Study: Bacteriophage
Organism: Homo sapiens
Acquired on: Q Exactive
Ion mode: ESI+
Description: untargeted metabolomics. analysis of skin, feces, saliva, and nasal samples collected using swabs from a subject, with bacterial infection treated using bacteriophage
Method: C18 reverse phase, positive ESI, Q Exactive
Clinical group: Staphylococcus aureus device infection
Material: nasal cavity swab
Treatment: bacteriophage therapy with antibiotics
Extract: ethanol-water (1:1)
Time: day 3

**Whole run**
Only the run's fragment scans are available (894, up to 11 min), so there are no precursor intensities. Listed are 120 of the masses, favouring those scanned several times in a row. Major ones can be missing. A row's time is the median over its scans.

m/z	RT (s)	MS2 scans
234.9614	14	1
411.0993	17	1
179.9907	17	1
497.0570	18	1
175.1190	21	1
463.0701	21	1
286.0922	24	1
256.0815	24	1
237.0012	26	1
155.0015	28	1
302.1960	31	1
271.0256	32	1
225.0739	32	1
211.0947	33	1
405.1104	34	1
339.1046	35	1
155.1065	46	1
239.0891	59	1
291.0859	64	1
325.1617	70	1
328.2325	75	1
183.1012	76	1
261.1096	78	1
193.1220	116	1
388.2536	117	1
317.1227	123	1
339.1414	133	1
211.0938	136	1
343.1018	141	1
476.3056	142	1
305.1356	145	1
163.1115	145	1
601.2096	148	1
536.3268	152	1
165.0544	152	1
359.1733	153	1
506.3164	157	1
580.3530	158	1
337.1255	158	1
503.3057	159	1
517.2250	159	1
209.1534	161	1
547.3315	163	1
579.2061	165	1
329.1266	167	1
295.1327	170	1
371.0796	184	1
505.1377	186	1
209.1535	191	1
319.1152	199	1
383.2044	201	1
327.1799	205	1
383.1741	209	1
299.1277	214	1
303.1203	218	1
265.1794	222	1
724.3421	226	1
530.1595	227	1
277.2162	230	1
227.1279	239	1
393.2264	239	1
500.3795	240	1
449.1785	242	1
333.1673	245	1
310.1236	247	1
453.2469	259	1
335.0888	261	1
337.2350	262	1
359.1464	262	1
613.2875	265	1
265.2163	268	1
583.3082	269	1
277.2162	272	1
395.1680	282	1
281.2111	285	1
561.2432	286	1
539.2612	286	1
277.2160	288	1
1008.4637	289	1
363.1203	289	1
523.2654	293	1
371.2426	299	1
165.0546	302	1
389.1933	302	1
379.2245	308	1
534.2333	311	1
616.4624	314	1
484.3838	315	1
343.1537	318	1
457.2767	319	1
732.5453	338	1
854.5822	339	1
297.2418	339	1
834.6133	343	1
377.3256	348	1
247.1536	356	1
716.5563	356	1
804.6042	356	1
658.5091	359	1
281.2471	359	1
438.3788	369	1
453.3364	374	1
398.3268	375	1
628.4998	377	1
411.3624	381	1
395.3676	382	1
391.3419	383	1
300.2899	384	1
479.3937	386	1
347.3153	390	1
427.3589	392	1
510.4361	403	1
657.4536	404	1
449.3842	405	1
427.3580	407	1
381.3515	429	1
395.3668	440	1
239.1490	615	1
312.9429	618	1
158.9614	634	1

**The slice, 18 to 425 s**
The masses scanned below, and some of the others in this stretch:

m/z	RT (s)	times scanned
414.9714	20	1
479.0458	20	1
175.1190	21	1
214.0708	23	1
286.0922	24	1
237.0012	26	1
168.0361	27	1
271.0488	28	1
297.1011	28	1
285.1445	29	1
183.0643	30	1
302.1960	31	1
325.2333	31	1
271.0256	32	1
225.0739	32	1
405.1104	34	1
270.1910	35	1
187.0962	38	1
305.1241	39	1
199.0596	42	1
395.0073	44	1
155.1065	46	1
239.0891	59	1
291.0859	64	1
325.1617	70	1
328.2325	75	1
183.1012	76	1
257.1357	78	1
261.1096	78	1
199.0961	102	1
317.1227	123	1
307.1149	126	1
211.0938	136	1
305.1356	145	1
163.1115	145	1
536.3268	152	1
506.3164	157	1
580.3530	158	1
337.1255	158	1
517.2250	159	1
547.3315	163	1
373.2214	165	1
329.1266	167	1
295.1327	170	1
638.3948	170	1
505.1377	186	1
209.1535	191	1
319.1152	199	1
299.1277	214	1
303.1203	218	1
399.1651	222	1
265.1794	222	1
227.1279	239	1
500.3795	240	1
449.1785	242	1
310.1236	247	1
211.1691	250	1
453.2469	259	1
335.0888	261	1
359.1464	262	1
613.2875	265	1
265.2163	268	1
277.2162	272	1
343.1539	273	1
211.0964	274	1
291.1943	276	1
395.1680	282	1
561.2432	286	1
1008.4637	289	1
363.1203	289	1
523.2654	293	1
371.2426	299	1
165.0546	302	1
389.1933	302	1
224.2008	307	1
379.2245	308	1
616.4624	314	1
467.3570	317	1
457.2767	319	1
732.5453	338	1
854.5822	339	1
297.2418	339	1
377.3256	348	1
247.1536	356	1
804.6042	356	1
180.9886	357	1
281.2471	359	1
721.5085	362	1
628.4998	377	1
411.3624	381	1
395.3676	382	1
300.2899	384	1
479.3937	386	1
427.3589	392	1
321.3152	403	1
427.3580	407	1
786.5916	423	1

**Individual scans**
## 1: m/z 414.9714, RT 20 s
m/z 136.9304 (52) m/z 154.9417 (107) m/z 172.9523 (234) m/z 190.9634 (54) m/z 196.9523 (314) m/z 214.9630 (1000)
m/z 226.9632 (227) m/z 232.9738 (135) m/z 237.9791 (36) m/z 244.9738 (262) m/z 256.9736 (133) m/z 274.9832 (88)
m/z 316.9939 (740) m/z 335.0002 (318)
Likely inorganic or metal-containing ion.

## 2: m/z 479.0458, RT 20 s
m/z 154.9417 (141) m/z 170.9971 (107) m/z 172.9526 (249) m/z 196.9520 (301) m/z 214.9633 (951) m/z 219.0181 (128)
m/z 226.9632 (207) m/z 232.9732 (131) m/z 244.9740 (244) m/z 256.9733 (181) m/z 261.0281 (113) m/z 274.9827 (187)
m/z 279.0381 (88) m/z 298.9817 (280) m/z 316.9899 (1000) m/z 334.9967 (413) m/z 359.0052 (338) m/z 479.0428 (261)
Likely inorganic or metal-containing ion.

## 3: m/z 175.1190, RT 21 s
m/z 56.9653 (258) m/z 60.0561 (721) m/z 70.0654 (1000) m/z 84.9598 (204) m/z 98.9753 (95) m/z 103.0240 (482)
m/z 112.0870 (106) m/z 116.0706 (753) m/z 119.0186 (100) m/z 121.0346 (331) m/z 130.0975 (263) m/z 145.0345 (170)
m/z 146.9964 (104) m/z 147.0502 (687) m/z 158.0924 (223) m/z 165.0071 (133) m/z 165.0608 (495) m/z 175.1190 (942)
Likely formula C6H14N4O2 ([M+H]+, ion C6H15N4O2+).
Chance of each structure for C6H14N4O2 [M+H]+:
- Arginine, NC(N)=NCCCC(N)C(=O)O 49%
- other 51%
Fragment ions:
- 70.0654 C4H8N+
- 112.0870 C5H10N3+ (CH5NO2 lost)
- 116.0706 C5H10NO2+ (CH5N3 lost)
- 130.0975 C5H12N3O+ (CH3NO lost)
- 158.0924 C6H12N3O2+ (NH3 lost)
- 175.1190 C6H15N4O2+ precursor

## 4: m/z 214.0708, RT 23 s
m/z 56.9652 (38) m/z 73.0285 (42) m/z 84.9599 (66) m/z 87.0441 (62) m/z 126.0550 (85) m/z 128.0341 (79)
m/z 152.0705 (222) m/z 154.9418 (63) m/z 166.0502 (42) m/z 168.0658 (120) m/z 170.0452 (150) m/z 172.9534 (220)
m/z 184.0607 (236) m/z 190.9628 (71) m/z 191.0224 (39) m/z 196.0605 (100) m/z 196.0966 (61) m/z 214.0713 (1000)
Composition C9H12NO5+; not identified further.
Fragment ions:
- 73.0285 C3H5O2+
- 87.0441 C4H7O2+
- 126.0550 C6H8NO2+ (C3H4O3 lost)
- 128.0341 C5H6NO3+ (C4H6O2 lost)
- 152.0705 C8H10NO2+ (CH2O3 lost)
- 166.0502 C8H8NO3+ (CH4O2 lost)
- 168.0658 C8H10NO3+ (CH2O2 lost)
- 170.0452 C7H8NO4+ (C2H4O lost)
- 184.0607 C8H10NO4+ (CH2O lost)
- 196.0605 C9H10NO4+ (H2O lost)
- 214.0713 C9H12NO5+ precursor

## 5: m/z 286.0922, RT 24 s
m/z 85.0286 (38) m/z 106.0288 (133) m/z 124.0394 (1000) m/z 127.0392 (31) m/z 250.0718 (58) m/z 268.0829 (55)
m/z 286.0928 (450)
Composition C12H16NO7+; not identified further.
Chance of each structure:
- Buchananine, O=C(OCC1OC(O)C(O)C(O)C1O)c1cccnc1 as [M+H]+ 25%
- O=CC(O)C(O)C(O)C(O)COC(=O)c1ccncc1 as [M+H]+ 6%
- O=CC(O)C(O)C(O)C(O)COC(=O)c1cccnc1 as [M+H]+ 5%
- N-Glucosylnicotinate, O=C(O)c1ccc[n+](C2OC(CO)C(O)C(O)C2O)c1 as [M]+ 3%
- other 61%
Fragment ions:
- 106.0288 C6H4NO+
- 124.0394 C6H6NO2+
- 250.0718 C12H12NO5+ (2 H2O lost)
- 286.0928 C12H16NO7+ precursor

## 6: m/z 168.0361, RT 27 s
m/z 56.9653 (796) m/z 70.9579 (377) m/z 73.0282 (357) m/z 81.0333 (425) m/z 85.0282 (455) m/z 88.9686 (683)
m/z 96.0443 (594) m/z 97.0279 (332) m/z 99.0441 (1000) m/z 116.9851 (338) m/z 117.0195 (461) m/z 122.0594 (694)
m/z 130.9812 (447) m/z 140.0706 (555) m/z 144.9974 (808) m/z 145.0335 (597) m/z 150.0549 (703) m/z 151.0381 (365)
Fragments with one fitting formula: 96.0443 C5H6NO+, 73.0282 C3H5O2+.

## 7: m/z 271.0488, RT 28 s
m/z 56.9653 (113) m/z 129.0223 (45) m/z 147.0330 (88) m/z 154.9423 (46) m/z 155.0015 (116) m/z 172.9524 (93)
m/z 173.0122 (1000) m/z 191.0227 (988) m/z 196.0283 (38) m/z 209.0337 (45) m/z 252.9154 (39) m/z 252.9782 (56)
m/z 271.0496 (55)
Likely metal adduct ion.

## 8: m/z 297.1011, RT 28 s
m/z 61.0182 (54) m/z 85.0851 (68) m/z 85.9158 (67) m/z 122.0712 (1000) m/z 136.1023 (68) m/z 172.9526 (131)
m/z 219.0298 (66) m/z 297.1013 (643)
Ion formula probably C12H17N4O3S+. A better scan would help confirm this.
Fragment ions:
- 122.0712 C6H8N3+
- 297.1013 C12H17N4O3S+ precursor

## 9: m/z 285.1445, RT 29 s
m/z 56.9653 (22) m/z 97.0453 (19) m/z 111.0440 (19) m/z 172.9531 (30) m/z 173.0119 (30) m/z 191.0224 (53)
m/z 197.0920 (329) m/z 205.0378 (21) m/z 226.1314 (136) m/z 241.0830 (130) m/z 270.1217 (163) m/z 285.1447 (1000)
Best structure, with high confidence: Palythene, CC=CNC1=C(OC)C(=NCC(=O)O)CC(O)(CO)C1 (C13H20N2O5, [M+H]+). Likely class: Carboxylic acids and derivatives.
Chance of each structure for C13H20N2O5 [M+H]+:
- Palythene, CC=CNC1=C(OC)C(=NCC(=O)O)CC(O)(CO)C1 95%
- other 5%
Fragment ions:
- 111.0440 C6H7O2+
- 197.0920 C9H13N2O3+ (C4H8O2 lost)
- 226.1314 C11H18N2O3+•
- 270.1217 C12H18N2O5+•
- 285.1447 C13H21N2O5+ precursor

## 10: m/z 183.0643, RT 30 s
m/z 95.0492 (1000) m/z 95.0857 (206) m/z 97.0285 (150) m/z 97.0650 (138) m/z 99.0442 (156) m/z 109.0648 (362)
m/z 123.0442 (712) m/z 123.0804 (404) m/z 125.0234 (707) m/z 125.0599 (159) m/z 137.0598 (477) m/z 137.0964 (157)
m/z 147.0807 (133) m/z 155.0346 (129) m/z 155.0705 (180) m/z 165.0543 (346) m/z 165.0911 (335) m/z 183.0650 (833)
Composition C9H11O4+; not identified further.
Fragment ions:
- 95.0492 C6H7O+ (C3H4O3 lost)
- 95.0857 C7H11+ (C2O4 lost)
- 97.0285 C5H5O2+ (C4H6O2 lost)
- 97.0650 C6H9O+ (C3H2O3 lost)
- 99.0442 C5H7O2+ (C4H4O2 lost)
- 109.0648 C7H9O+ (C2H2O3 lost)
- 123.0442 C7H7O2+ (C2H4O2 lost)
- 125.0234 C6H5O3+ (C3H6O lost)
- 125.0599 C7H9O2+ (C2H2O2 lost)
- 137.0598 C8H9O2+ (CH2O2 lost)
- 155.0346 C7H7O4+ (C2H4 lost)
- 155.0705 C8H11O3+ (CO lost)
- 165.0543 C9H9O3+ (H2O lost)
- 183.0650 C9H11O4+ precursor

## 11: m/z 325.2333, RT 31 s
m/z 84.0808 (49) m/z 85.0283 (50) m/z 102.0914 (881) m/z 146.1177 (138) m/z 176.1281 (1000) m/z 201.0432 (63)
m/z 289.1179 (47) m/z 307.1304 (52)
Fragments with one fitting formula: 146.1177 C7H16NO2+, 102.0914 C5H12NO+. Ranked ion formulas (unconfirmed): C14H33N2O6+, score 0.20.

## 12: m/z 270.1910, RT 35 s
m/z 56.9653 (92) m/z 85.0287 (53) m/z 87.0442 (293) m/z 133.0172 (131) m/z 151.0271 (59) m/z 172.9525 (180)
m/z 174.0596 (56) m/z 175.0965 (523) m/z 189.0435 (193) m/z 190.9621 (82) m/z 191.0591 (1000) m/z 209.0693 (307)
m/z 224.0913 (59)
Ion formula probably C12H24N5O2+. A better scan would help confirm this. Some main peaks are unassigned, so the spectrum may be mixed.

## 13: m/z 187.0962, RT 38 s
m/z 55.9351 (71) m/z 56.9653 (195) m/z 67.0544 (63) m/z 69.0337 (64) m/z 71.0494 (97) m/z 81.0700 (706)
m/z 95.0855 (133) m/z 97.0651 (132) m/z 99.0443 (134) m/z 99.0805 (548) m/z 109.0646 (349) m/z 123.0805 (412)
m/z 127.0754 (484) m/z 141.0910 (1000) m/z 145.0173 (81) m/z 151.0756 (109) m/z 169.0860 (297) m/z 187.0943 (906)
Level 3: C9H14O4 | [M+H]+ | Gabapentin Related Compound E or isomer | O=C(O)CC1(C(=O)O)CCCCC1. Belongs to Carboxylic acids and derivatives.
Fragment ions:
- 81.0700 C6H9+
- 95.0855 C7H11+ (C2H4O4 lost)
- 99.0805 C6H11O+ (C3H4O3 lost)
- 123.0805 C8H11O+ (CH2O2 + H2O lost)
- 141.0910 C8H13O2+ (CH2O2 lost)
- 169.0860 C9H13O3+ (H2O lost)
- 187.0943 C9H15O4+ precursor

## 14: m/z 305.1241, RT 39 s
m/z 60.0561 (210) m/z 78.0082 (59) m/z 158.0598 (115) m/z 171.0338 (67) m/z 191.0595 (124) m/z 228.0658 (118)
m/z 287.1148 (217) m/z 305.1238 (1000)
Composition C14H17N4O4+; not identified further.
Fragment ions:
- 78.0082 C3N3+
- 158.0598 C10H8NO+
- 191.0595 C13H7N2+
- 228.0658 C13H10NO3+ (CH7N3O lost)
- 287.1148 C14H15N4O3+ (H2O lost)
- 305.1238 C14H17N4O4+ precursor

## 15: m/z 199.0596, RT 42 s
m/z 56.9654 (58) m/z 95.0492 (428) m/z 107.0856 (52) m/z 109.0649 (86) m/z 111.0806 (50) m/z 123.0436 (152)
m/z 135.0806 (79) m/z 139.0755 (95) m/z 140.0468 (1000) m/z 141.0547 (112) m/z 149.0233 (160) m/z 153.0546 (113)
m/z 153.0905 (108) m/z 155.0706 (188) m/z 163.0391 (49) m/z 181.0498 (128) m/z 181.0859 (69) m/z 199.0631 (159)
Likely formula C9H10O5 ([M+H]+, ion C9H11O5+). Likely class: Benzene and substituted derivatives.
Chance of each structure for C9H10O5 [M+H]+:
- Syringic acid, COc1cc(C(=O)O)cc(OC)c1O 12%
- 3-Hydroxy-4,5-dimethoxybenzoic acid, COc1cc(C(=O)O)cc(O)c1OC 9%
- other 79%
Fragment ions:
- 95.0492 C6H7O+
- 109.0649 C7H9O+ (C2H2O4 lost)
- 111.0806 C7H11O+ (C2O4 lost)
- 123.0436 C7H7O2+ (C2H4O3 lost)
- 140.0468 C7H8O3+•
- 141.0547 C7H9O3+ (C2H2O2 lost)
- 149.0233 C8H5O3+
- 153.0546 C8H9O3+ (CH2O2 lost)
- 155.0706 C8H11O3+ (CO2 lost)
- 163.0391 C9H7O3+ (2 H2O lost)
- 181.0498 C9H9O4+ (H2O lost)

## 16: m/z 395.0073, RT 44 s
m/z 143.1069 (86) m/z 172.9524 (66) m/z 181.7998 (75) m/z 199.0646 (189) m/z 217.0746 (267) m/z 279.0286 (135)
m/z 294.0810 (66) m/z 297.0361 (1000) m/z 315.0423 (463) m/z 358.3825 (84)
Mass differences fit HPO3 to 315.0423. Fragments with one fitting formula: 143.1069 C8H15O2+.

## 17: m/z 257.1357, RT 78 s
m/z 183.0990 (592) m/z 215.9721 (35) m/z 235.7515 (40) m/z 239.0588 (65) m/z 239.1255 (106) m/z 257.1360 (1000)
Likely formula C11H22O5 ([M+Na]+, ion C11H22NaO5+).
Fragment ions:
- 183.0990 C8H16NaO3+ (C3H6O2 lost)
- 239.1255 C11H20NaO4+ (H2O lost)
- 257.1360 C11H22NaO5+ precursor

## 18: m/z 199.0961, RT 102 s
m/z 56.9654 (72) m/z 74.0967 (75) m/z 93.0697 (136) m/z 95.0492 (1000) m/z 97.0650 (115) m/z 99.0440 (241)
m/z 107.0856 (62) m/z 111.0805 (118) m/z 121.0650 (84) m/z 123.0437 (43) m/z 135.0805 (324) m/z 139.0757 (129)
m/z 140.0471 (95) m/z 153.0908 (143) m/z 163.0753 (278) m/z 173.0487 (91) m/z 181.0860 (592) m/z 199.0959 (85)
Likely formula C10H14O4 ([M+H]+, ion C10H15O4+).
Fragment ions:
- 93.0697 C7H9+
- 95.0492 C6H7O+
- 97.0650 C6H9O+
- 99.0440 C5H7O2+
- 107.0856 C8H11+ (C2H4O4 lost)
- 111.0805 C7H11O+ (C3H4O3 lost)
- 121.0650 C8H9O+ (C2H6O3 lost)
- 123.0437 C7H7O2+ (C3H8O2 lost)
- 135.0805 C9H11O+ (CH2O2 + H2O lost)
- 139.0757 C8H11O2+ (C2H4O2 lost)
- 153.0908 C9H13O2+ (CH2O2 lost)
- 163.0753 C10H11O2+ (2 H2O lost)
- 181.0860 C10H13O3+ (H2O lost)
- 199.0959 C10H15O4+ precursor

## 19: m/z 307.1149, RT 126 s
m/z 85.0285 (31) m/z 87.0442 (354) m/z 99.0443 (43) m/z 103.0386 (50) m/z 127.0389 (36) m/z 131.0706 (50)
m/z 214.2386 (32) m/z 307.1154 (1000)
Likely formula C14H20O6 ([M+Na]+, ion C14H20NaO6+).
Fragment ions:
- 85.0285 C4H5O2+
- 87.0442 C4H7O2+
- 99.0443 C5H7O2+
- 103.0386 C4H7O3+
- 127.0389 C6H7O3+
- 131.0706 C6H11O3+
- 307.1154 C14H20NaO6+ precursor

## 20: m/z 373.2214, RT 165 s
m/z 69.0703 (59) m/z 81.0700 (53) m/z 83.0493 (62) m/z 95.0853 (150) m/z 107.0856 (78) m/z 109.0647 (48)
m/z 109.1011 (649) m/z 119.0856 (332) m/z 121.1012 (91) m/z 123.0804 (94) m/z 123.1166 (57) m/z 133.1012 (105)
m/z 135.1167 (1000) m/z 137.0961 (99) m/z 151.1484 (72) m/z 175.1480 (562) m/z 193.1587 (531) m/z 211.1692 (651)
Likely formula C19H32O7 ([M+H]+, ion C19H33O7+). Likely class: Fatty Acyls.
Chance of each structure for C19H32O7 [M+H]+:
- CC1=CC(=O)CC(C)(C)C1CCC(C)OC1OC(CO)C(O)C(O)C1O 12%
- other 88%
Fragment ions:
- 69.0703 C5H9+
- 81.0700 C6H9+
- 83.0493 C5H7O+
- 95.0853 C7H11+
- 107.0856 C8H11+
- 109.0647 C7H9O+
- 109.1011 C8H13+
- 119.0856 C9H11+
- 121.1012 C9H13+
- 123.0804 C8H11O+
- 123.1166 C9H15+
- 133.1012 C10H13+
- 135.1167 C10H15+
- 137.0961 C9H13O+
- 151.1484 C11H19+
- 175.1480 C13H19+
- 193.1587 C13H21O+
- 211.1692 C13H23O2+

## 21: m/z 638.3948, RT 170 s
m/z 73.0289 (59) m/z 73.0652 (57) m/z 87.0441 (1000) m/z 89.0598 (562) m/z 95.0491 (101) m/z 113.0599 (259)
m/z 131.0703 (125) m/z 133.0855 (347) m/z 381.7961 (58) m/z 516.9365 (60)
Ion formula probably C27H60NO15+.
Fragment ions:
- 73.0289 C3H5O2+
- 73.0652 C4H9O+
- 87.0441 C4H7O2+
- 89.0598 C4H9O2+
- 95.0491 C6H7O+
- 113.0599 C6H9O2+
- 131.0703 C6H11O3+
- 133.0855 C6H13O3+

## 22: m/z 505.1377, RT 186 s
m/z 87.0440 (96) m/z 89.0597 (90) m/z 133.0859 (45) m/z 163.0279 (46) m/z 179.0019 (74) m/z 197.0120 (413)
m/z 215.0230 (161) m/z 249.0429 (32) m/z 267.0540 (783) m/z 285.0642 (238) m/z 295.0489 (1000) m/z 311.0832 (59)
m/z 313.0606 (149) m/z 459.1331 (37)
Fragments with one fitting formula: 89.0597 C4H9O2+, 87.0440 C4H7O2+. Ranked ion formulas (unconfirmed): C21H31O10P2+, score 0.10.

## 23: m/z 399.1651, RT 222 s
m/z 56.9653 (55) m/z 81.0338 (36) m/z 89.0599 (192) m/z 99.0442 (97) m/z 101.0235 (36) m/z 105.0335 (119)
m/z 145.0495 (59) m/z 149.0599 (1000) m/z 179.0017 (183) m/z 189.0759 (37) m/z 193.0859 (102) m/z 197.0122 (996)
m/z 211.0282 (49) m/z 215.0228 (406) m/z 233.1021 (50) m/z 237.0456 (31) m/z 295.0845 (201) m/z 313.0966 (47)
Composition C19H27O9+; not identified further. A better scan would help confirm this.

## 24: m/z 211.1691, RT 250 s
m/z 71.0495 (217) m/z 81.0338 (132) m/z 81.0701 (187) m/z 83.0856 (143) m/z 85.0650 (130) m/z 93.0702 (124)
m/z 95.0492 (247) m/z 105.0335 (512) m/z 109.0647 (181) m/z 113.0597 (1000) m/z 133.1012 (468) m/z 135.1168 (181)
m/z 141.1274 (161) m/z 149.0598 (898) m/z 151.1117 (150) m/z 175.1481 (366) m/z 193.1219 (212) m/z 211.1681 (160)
Likely formula C13H22O2 ([M+H]+, ion C13H23O2+).
Fragment ions:
- 71.0495 C4H7O+
- 81.0338 C5H5O+
- 81.0701 C6H9+
- 83.0856 C6H11+
- 85.0650 C5H9O+
- 93.0702 C7H9+
- 95.0492 C6H7O+
- 109.0647 C7H9O+
- 113.0597 C6H9O2+ (C7H14 lost)
- 133.1012 C10H13+
- 135.1168 C10H15+ (C3H8O2 lost)
- 141.1274 C9H17O+ (C4H6O lost)
- 151.1117 C10H15O+ (C3H8O lost)
- 175.1481 C13H19+ (2 H2O lost)
- 211.1681 C13H23O2+ precursor

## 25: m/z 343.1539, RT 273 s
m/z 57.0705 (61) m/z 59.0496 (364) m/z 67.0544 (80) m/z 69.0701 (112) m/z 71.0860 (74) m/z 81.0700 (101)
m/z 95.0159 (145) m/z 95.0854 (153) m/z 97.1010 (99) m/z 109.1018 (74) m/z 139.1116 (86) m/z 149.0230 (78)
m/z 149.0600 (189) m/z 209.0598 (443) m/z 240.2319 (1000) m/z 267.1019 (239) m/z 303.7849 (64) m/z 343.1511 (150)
Ion formula probably C20H23O5+.
Fragment ions:
- 57.0705 C4H9+
- 59.0496 C3H7O+
- 67.0544 C5H7+
- 69.0701 C5H9+
- 71.0860 C5H11+
- 81.0700 C6H9+
- 95.0854 C7H11+
- 97.1010 C7H13+
- 109.1018 C8H13+
- 139.1116 C9H15O+
- 149.0230 C8H5O3+
- 149.0600 C9H9O2+
- 209.0598 C14H9O2+
- 267.1019 C17H15O3+ (C3H8O2 lost)
- 343.1511 C20H23O5+ precursor

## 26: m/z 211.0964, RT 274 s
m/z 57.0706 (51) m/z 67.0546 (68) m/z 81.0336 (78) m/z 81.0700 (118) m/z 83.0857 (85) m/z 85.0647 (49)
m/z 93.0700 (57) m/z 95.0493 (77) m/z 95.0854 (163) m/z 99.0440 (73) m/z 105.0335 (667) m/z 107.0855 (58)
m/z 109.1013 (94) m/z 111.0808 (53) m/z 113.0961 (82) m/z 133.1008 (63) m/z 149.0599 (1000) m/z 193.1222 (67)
Tentatively 2-(2-Hydroxyethoxy)ethyl benzoate, O=C(OCCOCCO)c1ccccc1 (C11H14O4, [M+H]+). Likely class: Benzene and substituted derivatives.
Chance of each structure for C11H14O4 [M+H]+:
- 2-(2-Hydroxyethoxy)ethyl benzoate, O=C(OCCOCCO)c1ccccc1 53%
- other 47%
Fragment ions:
- 57.0706 C4H9+
- 67.0546 C5H7+
- 81.0336 C5H5O+
- 81.0700 C6H9+
- 83.0857 C6H11+
- 85.0647 C5H9O+
- 93.0700 C7H9+
- 95.0493 C6H7O+
- 95.0854 C7H11+
- 99.0440 C5H7O2+
- 105.0335 C7H5O+
- 107.0855 C8H11+
- 109.1013 C8H13+
- 111.0808 C7H11O+
- 113.0961 C7H13O+ (C4H2O3 lost)
- 133.1008 C10H13+ (CH2O4 lost)
- 149.0599 C9H9O2+ (C2H6O2 lost)

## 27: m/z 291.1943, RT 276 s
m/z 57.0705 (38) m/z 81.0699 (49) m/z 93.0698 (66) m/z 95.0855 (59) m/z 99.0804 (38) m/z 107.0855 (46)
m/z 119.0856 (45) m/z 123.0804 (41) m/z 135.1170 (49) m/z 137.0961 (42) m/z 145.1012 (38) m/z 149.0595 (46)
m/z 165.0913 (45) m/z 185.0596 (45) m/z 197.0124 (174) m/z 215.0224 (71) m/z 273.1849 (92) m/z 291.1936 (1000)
Mass differences fit H2O to 273.1849. Fragments with one fitting formula: 165.0913 C10H13O2+, 145.1012 C11H13+, 137.0961 C9H13O+, 135.1170 C10H15+, 123.0804 C8H11O+, 119.0856 C9H11+, 107.0855 C8H11+, 99.0804 C6H11O+, 95.0855 C7H11+, 93.0698 C7H9+, 81.0699 C6H9+, 57.0705 C4H9+.

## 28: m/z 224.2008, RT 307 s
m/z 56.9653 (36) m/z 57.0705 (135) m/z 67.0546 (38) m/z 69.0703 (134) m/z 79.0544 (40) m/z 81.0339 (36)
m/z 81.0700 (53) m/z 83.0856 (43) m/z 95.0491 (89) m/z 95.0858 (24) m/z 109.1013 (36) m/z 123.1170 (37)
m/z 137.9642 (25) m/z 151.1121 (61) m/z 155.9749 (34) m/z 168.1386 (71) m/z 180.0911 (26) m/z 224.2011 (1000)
Probably FA 10:2 amide of isobutylamine, C14H25NO, as [M+H]+.
Fragment ions:
- 57.0705 C4H9+
- 67.0546 C5H7+
- 69.0703 C5H9+
- 79.0544 C6H7+
- 81.0339 C5H5O+
- 81.0700 C6H9+
- 83.0856 C6H11+
- 95.0491 C6H7O+
- 95.0858 C7H11+
- 109.1013 C8H13+
- 123.1170 C9H15+
- 151.1121 C10H15O+ (C4H11N lost)
- 168.1386 C10H18NO+ (C4H8 lost)
- 224.2011 C14H26NO+ precursor

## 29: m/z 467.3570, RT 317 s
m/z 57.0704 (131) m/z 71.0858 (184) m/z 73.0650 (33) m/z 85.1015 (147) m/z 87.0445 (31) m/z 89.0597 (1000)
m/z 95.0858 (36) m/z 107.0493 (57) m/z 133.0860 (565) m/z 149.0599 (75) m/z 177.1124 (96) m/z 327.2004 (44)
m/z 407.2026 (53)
[M+H]+ of C24H50O8; a weak lead is CCCCCCCCCCOCCOCCOCCOCCOCCOCCOCCO or something close to it. Likely class: Organooxygen compounds.
Fragment ions:
- 57.0704 C4H9+
- 71.0858 C5H11+
- 85.1015 C6H13+
- 89.0597 C4H9O2+
- 107.0493 C7H7O+
- 133.0860 C6H13O3+
- 149.0599 C9H9O2+
- 177.1124 C8H17O4+
- 327.2004 C14H31O8+

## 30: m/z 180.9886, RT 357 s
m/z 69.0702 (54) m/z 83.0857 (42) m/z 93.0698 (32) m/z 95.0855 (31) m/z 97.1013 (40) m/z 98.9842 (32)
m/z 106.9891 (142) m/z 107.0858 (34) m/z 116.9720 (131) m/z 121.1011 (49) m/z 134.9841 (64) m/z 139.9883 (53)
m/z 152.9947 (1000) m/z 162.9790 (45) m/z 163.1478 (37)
Mass differences fit CO to 152.9947, CH2O2 + H2O to 116.9720, C2H2O3 to 106.9891.

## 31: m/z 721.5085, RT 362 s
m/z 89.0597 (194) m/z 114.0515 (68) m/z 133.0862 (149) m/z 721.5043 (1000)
Likely formula C36H74O12 ([M+Na]+, ion C36H74NaO12+). This ion alone may not settle the call.
Fragment ions:
- 89.0597 C4H9O2+
- 133.0862 C6H13O3+
- 721.5043 C36H74NaO12+ precursor

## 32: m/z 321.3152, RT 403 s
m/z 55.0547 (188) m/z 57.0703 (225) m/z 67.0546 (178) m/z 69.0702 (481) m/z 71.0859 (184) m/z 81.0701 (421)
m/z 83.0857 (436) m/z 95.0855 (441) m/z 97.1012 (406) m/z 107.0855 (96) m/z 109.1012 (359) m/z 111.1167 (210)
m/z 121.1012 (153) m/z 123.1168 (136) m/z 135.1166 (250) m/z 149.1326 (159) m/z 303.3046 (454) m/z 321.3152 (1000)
Likely formula C22H42O2 ([M+H-H2O]+, ion C22H41O+). Likely class: Fatty Acyls.
Fragment ions:
- 55.0547 C4H7+
- 57.0703 C4H9+
- 67.0546 C5H7+
- 69.0702 C5H9+
- 71.0859 C5H11+
- 81.0701 C6H9+
- 83.0857 C6H11+
- 95.0855 C7H11+
- 97.1012 C7H13+
- 107.0855 C8H11+
- 109.1012 C8H13+
- 111.1167 C8H15+
- 121.1012 C9H13+
- 123.1168 C9H15+
- 135.1166 C10H15+
- 149.1326 C11H17+
- 303.3046 C22H39+ (H2O lost)
- 321.3152 C22H41O+ precursor

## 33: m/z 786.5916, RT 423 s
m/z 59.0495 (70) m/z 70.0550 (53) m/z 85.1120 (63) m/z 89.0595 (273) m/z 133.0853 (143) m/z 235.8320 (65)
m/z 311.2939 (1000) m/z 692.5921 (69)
[M+NH4]+ of C40H80O13; a weak lead is CCCCCCCCCCCCCCCCCC(=O)OCCOCCOCCOCCOCCOCCOCCOCCOCCOCCOCCO or something close to it.
Fragment ions:
- 59.0495 C3H7O+
- 89.0595 C4H9O2+
- 133.0853 C6H13O3+
- 311.2939 C20H39O2+

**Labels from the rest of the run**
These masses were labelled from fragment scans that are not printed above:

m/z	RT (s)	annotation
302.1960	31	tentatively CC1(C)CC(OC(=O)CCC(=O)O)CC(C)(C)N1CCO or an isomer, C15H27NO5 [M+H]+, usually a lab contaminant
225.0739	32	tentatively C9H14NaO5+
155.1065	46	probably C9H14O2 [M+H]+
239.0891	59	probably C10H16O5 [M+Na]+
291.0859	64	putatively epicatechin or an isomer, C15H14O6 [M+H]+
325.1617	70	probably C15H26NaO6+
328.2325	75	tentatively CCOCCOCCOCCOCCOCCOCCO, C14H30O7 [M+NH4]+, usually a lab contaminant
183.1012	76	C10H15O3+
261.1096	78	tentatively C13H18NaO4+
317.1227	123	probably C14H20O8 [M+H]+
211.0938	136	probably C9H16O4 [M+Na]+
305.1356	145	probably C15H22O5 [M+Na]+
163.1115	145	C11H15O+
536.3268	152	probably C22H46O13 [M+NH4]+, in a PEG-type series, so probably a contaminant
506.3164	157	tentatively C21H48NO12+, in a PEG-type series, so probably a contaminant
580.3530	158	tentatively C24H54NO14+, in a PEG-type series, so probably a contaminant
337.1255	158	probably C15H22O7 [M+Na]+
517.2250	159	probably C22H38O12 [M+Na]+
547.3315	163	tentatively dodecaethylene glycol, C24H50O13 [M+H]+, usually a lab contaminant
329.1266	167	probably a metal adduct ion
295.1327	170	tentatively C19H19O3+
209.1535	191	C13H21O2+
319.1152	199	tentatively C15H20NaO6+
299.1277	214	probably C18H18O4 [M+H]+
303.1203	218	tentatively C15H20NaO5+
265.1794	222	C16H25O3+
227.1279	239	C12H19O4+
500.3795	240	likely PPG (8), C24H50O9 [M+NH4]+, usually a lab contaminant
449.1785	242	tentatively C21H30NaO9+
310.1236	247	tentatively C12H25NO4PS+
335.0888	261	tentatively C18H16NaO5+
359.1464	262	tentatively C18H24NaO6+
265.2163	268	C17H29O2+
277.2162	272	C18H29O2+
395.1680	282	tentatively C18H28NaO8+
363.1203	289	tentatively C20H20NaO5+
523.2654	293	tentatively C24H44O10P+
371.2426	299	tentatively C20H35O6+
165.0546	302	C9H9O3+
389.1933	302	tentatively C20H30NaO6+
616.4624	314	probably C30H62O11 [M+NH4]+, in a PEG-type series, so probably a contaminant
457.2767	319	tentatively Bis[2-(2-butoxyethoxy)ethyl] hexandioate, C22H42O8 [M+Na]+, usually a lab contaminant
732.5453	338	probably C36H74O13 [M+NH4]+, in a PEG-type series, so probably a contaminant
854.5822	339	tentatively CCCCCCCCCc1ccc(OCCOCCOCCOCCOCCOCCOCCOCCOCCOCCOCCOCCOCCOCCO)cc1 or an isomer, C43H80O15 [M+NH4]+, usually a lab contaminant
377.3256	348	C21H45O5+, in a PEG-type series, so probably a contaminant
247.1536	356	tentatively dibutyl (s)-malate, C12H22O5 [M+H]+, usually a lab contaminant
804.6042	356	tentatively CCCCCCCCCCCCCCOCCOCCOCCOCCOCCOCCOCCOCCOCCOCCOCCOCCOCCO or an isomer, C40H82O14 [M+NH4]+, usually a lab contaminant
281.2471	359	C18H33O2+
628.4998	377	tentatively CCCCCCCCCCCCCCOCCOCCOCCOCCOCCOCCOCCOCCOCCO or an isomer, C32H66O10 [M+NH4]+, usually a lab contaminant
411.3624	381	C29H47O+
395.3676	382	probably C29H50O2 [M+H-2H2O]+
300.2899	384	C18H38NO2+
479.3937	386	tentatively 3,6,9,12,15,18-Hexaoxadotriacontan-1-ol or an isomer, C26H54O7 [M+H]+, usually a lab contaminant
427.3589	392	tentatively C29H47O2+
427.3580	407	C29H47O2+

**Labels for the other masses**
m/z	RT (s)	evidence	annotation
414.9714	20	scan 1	probably an inorganic or metal-containing ion
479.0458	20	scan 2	probably an inorganic or metal-containing ion
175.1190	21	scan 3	probably C6H14N4O2 [M+H]+
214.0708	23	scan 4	C9H12NO5+
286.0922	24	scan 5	C12H16NO7+
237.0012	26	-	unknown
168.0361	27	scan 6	unknown
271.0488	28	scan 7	probably a metal adduct ion
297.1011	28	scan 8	tentatively C12H17N4O3S+
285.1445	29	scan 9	Palythene, C13H20N2O5 [M+H]+
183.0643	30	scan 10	C9H11O4+
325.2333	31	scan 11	unknown
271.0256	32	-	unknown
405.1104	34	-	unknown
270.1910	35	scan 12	tentatively C12H24N5O2+ (the spectrum may be mixed)
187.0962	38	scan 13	tentatively Gabapentin Related Compound E or an isomer, C9H14O4 [M+H]+
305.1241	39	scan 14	C14H17N4O4+
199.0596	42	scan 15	probably C9H10O5 [M+H]+
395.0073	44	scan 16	unknown
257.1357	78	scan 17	probably C11H22O5 [M+Na]+
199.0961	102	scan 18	probably C10H14O4 [M+H]+
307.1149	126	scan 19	probably C14H20O6 [M+Na]+
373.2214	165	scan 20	probably C19H32O7 [M+H]+
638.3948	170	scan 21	tentatively C27H60NO15+
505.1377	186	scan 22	unknown
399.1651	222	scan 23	probably C19H27O9+
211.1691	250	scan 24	probably C13H22O2 [M+H]+
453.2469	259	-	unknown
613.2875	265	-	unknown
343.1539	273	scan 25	tentatively C20H23O5+
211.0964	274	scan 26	tentatively 2-(2-Hydroxyethoxy)ethyl benzoate, C11H14O4 [M+H]+, usually a lab contaminant
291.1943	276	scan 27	unknown
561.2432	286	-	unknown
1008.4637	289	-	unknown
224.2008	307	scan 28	likely FA 10:2 amide of isobutylamine, C14H25NO [M+H]+
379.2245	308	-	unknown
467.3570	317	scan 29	tentatively CCCCCCCCCCOCCOCCOCCOCCOCCOCCOCCO or an isomer, C24H50O8 [M+H]+, usually a lab contaminant
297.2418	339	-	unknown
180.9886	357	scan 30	unknown
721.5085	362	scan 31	probably C36H74O12 [M+Na]+
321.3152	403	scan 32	probably C22H42O2 [M+H-H2O]+
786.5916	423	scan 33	tentatively CCCCCCCCCCCCCCCCCC(=O)OCCOCCOCCOCCOCCOCCOCCOCCOCCOCCOCCO or an isomer, C40H80O13 [M+NH4]+, usually a lab contaminant